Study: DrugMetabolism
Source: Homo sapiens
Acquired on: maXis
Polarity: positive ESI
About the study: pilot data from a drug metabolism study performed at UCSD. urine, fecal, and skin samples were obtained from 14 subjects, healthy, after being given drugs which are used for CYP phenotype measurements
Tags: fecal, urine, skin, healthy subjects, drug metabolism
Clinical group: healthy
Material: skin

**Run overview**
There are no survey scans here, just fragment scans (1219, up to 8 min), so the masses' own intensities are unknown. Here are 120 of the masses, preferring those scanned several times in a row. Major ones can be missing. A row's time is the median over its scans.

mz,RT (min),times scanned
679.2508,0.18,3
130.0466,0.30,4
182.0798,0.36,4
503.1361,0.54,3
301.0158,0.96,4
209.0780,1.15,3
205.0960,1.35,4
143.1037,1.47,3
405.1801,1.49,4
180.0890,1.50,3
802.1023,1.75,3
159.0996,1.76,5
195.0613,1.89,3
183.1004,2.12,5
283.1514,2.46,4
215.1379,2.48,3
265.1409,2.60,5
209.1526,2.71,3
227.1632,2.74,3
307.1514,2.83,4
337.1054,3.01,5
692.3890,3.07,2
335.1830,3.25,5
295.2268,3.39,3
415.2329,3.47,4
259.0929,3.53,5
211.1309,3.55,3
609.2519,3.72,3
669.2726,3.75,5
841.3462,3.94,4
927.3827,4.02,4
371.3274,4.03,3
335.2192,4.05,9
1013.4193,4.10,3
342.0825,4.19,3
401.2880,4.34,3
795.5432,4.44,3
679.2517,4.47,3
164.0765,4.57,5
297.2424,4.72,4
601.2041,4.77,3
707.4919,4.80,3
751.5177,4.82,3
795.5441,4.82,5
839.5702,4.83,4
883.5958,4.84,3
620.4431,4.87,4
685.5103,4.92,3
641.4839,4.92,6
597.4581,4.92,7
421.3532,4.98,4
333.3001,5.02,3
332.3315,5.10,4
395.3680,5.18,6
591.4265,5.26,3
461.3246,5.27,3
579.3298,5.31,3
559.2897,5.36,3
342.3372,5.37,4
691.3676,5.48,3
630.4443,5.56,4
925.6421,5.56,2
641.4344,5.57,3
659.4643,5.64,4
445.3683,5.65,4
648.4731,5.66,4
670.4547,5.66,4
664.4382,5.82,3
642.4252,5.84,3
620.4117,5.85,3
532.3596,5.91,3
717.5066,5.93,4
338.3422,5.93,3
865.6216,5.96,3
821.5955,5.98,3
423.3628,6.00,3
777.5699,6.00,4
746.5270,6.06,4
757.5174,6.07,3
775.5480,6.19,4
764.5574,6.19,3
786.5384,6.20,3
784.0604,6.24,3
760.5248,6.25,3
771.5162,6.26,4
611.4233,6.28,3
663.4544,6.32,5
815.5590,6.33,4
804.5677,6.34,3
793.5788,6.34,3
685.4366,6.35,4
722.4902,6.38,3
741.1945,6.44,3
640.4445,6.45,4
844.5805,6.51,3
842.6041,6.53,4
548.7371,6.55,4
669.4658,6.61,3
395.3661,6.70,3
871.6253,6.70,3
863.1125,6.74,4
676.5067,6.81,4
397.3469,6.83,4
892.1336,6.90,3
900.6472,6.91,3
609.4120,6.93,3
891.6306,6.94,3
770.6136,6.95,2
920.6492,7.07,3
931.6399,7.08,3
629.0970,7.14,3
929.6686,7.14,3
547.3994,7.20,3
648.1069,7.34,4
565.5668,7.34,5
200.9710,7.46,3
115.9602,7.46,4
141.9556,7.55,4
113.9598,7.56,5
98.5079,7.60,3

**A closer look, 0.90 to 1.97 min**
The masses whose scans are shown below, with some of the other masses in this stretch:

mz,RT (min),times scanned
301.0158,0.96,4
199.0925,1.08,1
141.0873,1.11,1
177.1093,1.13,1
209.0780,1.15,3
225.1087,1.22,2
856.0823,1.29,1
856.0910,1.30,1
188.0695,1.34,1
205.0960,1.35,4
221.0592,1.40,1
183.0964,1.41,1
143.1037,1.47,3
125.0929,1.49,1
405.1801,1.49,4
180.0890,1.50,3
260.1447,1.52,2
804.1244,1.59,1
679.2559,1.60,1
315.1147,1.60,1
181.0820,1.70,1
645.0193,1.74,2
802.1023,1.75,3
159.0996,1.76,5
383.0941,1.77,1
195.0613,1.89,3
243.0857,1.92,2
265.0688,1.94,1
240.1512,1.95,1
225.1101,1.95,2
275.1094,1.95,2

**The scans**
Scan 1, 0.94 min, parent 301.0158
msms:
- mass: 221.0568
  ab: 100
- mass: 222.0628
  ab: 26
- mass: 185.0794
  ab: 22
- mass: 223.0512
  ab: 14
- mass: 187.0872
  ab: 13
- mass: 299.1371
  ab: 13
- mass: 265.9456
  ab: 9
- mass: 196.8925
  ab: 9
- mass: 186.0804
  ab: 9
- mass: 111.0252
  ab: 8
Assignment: Mass differences fit SO3 to 221.0568. Tentative formulas, best first: C10H10ClN4O3S+, score 0.15. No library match.

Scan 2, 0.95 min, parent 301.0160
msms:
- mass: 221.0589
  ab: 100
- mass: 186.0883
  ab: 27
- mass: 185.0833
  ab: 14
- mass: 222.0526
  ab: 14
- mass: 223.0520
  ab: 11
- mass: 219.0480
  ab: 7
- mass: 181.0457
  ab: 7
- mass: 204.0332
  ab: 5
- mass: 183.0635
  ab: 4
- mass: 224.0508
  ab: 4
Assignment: Mass differences fit SO3 to 221.0589. Tentative formulas, best first: C10H10ClN4O3S+, score 0.08. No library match.

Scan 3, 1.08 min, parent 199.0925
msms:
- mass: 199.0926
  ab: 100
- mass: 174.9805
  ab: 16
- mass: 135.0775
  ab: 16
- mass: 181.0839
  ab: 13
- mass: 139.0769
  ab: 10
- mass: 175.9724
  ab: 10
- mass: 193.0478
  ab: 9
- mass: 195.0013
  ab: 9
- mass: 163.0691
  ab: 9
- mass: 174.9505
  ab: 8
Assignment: Tentative composition C8H16NaO4+. Another ion of the same compound would help confirm this.

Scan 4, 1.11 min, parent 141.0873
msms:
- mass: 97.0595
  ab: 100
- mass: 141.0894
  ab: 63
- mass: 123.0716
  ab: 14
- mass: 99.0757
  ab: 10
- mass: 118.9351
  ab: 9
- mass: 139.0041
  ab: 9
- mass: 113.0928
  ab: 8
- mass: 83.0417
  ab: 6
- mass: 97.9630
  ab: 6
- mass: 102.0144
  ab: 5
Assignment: Tentative composition C6H14NaO2+. This scan alone may not settle the call. Some main peaks are unassigned, so the spectrum may be mixed.

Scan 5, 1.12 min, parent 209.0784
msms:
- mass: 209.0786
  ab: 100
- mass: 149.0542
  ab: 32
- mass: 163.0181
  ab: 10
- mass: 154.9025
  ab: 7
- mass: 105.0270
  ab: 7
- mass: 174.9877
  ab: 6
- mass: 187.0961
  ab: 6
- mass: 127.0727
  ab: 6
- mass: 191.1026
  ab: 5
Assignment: Tentative composition C9H14NaO4+. This scan alone may not settle the call.

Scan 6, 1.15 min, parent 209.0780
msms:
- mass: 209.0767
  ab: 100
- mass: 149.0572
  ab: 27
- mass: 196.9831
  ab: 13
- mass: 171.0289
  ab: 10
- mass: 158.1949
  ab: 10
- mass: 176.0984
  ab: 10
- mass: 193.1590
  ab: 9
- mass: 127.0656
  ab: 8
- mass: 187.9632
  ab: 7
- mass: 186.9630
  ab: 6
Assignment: Tentative composition C9H14NaO4+. This scan alone may not settle the call.

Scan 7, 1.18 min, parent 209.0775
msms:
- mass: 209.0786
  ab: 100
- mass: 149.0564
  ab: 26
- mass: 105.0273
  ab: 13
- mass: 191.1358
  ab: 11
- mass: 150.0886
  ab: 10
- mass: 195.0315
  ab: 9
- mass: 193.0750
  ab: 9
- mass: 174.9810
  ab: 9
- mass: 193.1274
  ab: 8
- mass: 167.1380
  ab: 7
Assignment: Tentative composition C9H14NaO4+. This scan alone may not settle the call.

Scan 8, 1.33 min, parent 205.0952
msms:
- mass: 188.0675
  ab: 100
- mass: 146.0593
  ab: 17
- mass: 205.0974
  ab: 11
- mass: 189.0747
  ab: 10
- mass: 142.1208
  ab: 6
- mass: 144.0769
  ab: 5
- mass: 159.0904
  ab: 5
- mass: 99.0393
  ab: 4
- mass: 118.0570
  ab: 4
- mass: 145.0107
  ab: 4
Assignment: Tentative composition C11H13N2O2+. This scan alone may not settle the call.

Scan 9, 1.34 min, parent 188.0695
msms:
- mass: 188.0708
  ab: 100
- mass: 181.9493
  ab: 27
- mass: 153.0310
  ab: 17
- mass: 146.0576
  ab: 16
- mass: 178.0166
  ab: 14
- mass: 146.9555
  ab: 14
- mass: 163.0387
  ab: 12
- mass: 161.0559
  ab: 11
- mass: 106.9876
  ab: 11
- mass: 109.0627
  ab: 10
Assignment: Composition C11H10NO2+; not identified further. This scan alone may not settle the call.

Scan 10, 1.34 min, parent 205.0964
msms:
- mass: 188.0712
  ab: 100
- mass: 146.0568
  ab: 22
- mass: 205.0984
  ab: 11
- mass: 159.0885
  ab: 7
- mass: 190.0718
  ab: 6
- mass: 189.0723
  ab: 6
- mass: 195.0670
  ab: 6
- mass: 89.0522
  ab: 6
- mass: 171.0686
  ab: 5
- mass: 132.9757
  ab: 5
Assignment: Likely Tryptophan, NC(Cc1c[nH]c2ccccc12)C(=O)O (C11H12N2O2, [M+H]+). Likely class: Indoles and derivatives. This scan alone may not settle the call.
Structure candidates for C11H12N2O2 [M+H]+, most likely first:
  Tryptophan, NC(Cc1c[nH]c2ccccc12)C(=O)O, p=0.72
  not listed, p=0.28
Annotated peaks:
  205.0984 precursor
  188.0712 C11H10NO2+ loss of NH3

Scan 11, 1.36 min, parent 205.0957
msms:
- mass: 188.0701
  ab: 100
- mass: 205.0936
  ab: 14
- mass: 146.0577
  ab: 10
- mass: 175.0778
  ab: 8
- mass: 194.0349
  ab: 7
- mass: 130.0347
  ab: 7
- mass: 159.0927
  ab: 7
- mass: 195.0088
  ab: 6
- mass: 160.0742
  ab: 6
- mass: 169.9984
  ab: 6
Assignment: Likely Tryptophan, NC(Cc1c[nH]c2ccccc12)C(=O)O (C11H12N2O2, [M+H]+). Likely class: Indoles and derivatives.
Structure candidates for C11H12N2O2 [M+H]+, most likely first:
  Tryptophan, NC(Cc1c[nH]c2ccccc12)C(=O)O, p=0.77
  not listed, p=0.23
Annotated peaks:
  188.0701 C11H10NO2+ loss of NH3
  160.0742 C10H10NO+ loss of CH3NO
  159.0927 C10H11N2+ tryptophan immonium
  146.0577 C9H8NO+ loss of C2H5NO

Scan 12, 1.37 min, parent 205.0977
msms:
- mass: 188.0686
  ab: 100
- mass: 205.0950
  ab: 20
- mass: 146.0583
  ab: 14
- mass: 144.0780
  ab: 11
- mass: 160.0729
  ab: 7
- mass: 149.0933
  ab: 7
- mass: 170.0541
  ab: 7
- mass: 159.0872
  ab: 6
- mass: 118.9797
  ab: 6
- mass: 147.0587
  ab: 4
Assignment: Likely Tryptophan, NC(Cc1c[nH]c2ccccc12)C(=O)O (C11H12N2O2, [M+H]+). Likely class: Indoles and derivatives. This scan alone may not settle the call.
Structure candidates for C11H12N2O2 [M+H]+, most likely first:
  Tryptophan, NC(Cc1c[nH]c2ccccc12)C(=O)O, p=0.72
  not listed, p=0.28
Annotated peaks:
  205.0950 precursor
  188.0686 C11H10NO2+ loss of NH3
  146.0583 C9H8NO+ loss of C2H5NO

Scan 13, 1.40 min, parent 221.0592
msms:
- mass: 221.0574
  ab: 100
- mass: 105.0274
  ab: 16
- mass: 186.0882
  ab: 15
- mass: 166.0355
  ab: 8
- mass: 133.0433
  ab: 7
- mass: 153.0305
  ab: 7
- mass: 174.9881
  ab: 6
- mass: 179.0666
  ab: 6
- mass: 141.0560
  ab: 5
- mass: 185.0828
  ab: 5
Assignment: Composition C10H10ClN4+; not identified further. This scan alone may not settle the call.

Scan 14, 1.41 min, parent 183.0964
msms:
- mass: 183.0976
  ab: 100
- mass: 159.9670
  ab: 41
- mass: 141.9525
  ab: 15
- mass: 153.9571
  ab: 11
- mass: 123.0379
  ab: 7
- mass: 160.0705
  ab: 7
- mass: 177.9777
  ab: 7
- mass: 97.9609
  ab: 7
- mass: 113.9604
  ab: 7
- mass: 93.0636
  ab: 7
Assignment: Likely inorganic or metal-containing ion. This scan alone may not settle the call.

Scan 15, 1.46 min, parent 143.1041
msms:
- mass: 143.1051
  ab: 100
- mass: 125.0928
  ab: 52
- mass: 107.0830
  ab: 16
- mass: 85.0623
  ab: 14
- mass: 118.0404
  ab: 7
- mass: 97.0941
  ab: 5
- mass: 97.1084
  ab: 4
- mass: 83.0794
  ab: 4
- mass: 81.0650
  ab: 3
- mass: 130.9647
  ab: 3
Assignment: Tentative composition C6H16NaO2+. Another ion of the same compound would help confirm this.
Annotated peaks:
  143.1051 precursor
  125.0928 C6H14NaO+ loss of H2O

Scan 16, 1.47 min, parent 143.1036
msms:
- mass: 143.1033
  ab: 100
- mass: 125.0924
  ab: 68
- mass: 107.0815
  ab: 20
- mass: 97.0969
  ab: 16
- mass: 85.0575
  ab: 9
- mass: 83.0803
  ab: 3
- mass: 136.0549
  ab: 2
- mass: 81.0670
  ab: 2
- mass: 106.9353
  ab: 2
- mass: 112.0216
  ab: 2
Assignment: Tentative composition C6H16NaO2+. Another ion of the same compound would help confirm this.
Annotated peaks:
  143.1033 precursor
  125.0924 C6H14NaO+ loss of H2O

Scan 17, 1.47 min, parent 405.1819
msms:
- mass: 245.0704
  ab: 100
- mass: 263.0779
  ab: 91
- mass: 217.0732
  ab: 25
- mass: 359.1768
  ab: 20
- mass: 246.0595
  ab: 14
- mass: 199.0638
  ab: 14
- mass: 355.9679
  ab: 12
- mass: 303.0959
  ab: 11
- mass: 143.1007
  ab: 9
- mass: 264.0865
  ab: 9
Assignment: Tentative composition C24H25N2O4+. This scan alone may not settle the call.
Annotated peaks:
  359.1768 C23H23N2O2+ loss of CH2O2
  263.0779 C16H11N2O2+
  245.0704 C16H9N2O+
  217.0732 C15H9N2+

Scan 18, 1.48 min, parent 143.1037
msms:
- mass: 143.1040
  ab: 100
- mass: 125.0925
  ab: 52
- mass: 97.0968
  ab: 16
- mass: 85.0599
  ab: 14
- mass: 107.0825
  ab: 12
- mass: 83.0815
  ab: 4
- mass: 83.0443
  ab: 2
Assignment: Tentative composition C6H16NaO2+. Another ion of the same compound would help confirm this.
Annotated peaks:
  143.1040 precursor
  125.0925 C6H14NaO+ loss of H2O

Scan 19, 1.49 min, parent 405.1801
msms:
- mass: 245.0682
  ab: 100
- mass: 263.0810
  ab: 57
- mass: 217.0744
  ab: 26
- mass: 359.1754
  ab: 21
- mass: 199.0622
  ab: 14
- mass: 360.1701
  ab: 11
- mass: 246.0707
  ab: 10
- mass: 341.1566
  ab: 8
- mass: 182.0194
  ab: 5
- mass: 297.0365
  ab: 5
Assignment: Tentative composition C24H25N2O4+. This scan alone may not settle the call.
Annotated peaks:
  359.1754 C23H23N2O2+ loss of CH2O2
  263.0810 C16H11N2O2+
  245.0682 C16H9N2O+
  217.0744 C15H9N2+

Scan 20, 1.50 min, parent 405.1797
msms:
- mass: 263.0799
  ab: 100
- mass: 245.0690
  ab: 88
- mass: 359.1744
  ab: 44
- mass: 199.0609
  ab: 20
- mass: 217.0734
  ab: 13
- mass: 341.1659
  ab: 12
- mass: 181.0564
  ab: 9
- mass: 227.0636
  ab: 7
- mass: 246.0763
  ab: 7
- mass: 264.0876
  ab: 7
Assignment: Tentative composition C24H25N2O4+. This scan alone may not settle the call.
Annotated peaks:
  359.1744 C23H23N2O2+ loss of CH2O2
  341.1659 C23H21N2O+ loss of CH2O2 + H2O
  263.0799 C16H11N2O2+
  246.0763 C13H12NO4+
  245.0690 C16H9N2O+
  217.0734 C15H9N2+

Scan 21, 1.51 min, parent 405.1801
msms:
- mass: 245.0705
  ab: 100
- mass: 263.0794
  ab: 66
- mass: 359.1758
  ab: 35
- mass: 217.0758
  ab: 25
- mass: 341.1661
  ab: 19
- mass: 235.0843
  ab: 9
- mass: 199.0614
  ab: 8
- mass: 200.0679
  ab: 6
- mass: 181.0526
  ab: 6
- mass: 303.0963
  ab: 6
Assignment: Tentative composition C24H25N2O4+. This scan alone may not settle the call.
Annotated peaks:
  359.1758 C23H23N2O2+ loss of CH2O2
  341.1661 C23H21N2O+ loss of CH2O2 + H2O
  263.0794 C16H11N2O2+
  245.0705 C16H9N2O+
  235.0843 C15H11N2O+
  217.0758 C15H9N2+
  200.0679 C12H10NO2+

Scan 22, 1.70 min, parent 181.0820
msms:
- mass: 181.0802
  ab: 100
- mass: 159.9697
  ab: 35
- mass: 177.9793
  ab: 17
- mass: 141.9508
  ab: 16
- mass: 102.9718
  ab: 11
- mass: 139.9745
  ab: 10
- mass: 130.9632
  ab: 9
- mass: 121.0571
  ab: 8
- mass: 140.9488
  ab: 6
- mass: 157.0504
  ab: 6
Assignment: Likely inorganic or metal-containing ion. This scan alone may not settle the call.

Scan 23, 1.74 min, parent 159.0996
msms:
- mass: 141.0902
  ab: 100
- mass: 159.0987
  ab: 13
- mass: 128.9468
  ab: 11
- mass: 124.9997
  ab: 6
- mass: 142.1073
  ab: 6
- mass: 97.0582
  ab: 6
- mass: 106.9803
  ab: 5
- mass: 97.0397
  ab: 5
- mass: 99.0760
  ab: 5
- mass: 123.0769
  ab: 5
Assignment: C8H15O3+; most likely C8H14O3 as [M+H]+. No structure assigned. This scan alone may not settle the call.
Annotated peaks:
  141.0902 C8H13O2+ loss of H2O

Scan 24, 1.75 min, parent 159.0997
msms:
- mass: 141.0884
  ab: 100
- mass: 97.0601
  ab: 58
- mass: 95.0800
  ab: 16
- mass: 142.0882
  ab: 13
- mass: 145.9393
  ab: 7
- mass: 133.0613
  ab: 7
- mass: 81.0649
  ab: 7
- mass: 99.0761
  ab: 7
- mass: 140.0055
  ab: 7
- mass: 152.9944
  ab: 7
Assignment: Tentative composition C8H15O3+. This scan alone may not settle the call.

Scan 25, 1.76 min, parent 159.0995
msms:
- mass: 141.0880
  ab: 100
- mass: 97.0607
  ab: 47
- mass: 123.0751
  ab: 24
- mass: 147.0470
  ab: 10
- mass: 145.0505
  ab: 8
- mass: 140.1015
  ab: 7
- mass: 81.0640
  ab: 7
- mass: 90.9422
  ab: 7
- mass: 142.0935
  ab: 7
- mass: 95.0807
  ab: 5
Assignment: Tentative composition C6H16NaO3+. Another ion of the same compound would help confirm this.
Annotated peaks:
  141.0880 C6H14NaO2+ loss of H2O
  97.0607 C4H10NaO+ loss of C2H6O2

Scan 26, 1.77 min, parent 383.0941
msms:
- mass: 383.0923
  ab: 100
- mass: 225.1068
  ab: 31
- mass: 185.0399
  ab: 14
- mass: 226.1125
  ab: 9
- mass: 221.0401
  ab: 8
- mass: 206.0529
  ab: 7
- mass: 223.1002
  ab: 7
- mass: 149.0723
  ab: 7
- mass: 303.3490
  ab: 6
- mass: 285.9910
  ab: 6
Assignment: Tentative composition C15H20NaO10+. This scan alone may not settle the call.

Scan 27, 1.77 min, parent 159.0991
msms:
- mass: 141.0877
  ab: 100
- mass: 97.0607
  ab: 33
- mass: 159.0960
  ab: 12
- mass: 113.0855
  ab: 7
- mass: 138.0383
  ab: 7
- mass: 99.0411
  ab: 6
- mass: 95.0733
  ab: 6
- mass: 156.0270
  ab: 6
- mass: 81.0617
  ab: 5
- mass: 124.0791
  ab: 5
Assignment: Tentative composition C6H16NaO3+. Another ion of the same compound would help confirm this.
Annotated peaks:
  141.0877 C6H14NaO2+ loss of H2O
  99.0411 C3H8NaO2+ loss of C3H8O
  97.0607 C4H10NaO+ loss of C2H6O2

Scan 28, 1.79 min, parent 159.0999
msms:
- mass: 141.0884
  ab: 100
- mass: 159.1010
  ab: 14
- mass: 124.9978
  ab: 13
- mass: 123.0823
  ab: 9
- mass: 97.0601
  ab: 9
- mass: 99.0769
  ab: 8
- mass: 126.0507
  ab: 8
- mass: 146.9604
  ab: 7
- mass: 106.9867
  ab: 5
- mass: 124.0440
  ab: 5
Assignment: Composition C8H15O3+; not identified further. This scan alone may not settle the call.

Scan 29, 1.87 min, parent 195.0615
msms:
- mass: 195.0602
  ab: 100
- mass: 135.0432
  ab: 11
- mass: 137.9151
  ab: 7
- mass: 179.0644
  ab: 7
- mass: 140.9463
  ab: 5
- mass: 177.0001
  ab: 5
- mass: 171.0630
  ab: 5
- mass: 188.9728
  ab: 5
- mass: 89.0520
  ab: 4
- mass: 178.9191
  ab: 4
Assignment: Tentative composition C8H12NaO4+. This scan alone may not settle the call.

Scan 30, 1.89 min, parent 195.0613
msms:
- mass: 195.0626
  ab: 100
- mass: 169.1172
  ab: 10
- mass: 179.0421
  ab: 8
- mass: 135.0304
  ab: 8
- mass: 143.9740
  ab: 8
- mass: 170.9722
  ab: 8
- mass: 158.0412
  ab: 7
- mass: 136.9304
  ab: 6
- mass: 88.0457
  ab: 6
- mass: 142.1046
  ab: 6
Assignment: Tentative composition C8H12NaO4+. This scan alone may not settle the call.

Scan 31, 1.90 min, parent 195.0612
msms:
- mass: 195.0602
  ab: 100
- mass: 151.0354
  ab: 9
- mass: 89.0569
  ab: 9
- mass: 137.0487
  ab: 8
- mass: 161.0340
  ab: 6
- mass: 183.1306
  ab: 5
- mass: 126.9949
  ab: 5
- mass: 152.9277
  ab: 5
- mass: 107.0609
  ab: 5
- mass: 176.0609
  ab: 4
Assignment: Tentative composition C8H12NaO4+. This scan alone may not settle the call.

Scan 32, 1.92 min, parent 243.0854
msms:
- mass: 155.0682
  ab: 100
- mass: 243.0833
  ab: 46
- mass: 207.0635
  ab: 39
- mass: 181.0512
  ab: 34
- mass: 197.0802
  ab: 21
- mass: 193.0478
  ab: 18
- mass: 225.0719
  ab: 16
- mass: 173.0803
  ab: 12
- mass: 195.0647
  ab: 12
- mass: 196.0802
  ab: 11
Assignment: Tentative composition C11H15O6+.
Structure candidates for C11H14O6 [M+H]+, most likely first:
  2,3-dihydroxy-1-(4-hydroxy-3,5-dimethoxyphenyl)propan-1-one, COc1cc(C(=O)C(O)CO)cc(OC)c1O, p=0.29
  CC1CC(=O)C(=C(O)CCCC(=O)O)C(=O)O1, p=0.05
  not listed, p=0.66
Annotated peaks:
  243.0833 precursor
  207.0635 C11H11O4+ loss of 2 H2O
  197.0802 C10H13O4+ loss of CH2O2
  195.0647 C10H11O4+ loss of CH4O2
  193.0478 C10H9O4+
  173.0803 C8H13O4+ loss of C3H2O2
  155.0682 C8H11O3+ loss of C3H4O3

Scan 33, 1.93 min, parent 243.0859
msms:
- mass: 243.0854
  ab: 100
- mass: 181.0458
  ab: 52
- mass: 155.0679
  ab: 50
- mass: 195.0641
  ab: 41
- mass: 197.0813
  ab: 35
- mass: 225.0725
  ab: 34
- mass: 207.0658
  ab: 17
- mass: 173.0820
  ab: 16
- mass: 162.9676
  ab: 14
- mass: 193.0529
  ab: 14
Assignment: Tentative composition C11H15O6+.

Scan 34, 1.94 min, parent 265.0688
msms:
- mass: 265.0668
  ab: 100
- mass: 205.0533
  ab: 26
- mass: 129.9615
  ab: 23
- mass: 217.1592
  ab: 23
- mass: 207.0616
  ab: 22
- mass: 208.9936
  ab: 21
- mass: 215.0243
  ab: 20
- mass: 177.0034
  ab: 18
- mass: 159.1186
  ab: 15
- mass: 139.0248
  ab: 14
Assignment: Tentative composition C11H14NaO6+. Another ion of the same compound would help confirm this.

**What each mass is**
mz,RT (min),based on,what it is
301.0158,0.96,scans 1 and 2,unknown
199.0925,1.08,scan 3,tentatively C8H16NaO4+
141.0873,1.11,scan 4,tentatively C6H14NaO2+ (the spectrum may be mixed)
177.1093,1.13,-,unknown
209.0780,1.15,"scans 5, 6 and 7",tentatively C9H14NaO4+
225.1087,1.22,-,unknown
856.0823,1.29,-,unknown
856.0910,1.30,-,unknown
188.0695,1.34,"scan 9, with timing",probably [M+H-NH3]+ of the molecule that gives 205.0960 (likely Tryptophan)
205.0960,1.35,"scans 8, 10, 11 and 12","likely Tryptophan, C11H12N2O2 [M+H]+"
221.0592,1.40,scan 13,probably C10H10ClN4+
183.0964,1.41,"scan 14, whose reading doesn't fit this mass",unknown
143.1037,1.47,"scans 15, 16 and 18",tentatively C6H16NaO2+
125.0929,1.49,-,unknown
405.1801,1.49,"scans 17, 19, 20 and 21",tentatively C24H25N2O4+
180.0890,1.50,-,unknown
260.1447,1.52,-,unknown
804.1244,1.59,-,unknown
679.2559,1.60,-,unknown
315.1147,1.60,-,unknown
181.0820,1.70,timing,probably [M+Na]+ of the molecule that gives 159.0996 (C8H14O3)
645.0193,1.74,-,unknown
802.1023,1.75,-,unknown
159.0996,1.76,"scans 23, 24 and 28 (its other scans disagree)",probably C8H14O3 [M+H]+
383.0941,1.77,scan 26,tentatively C15H20NaO10+
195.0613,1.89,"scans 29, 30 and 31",tentatively C8H12NaO4+
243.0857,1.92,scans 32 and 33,tentatively C11H15O6+
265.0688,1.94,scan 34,tentatively C11H14NaO6+
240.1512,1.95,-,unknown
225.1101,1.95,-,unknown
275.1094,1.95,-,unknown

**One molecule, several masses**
- At 1.35 min, 2 masses probably come from one molecule, likely Tryptophan (C11H12N2O2): 205.0960 [M+H]+ and 188.0695 [M+H-NH3]+.
- At 1.76 min, 2 masses probably come from one molecule, C8H14O3: 159.0996 [M+H]+ and 181.0820 [M+Na]+.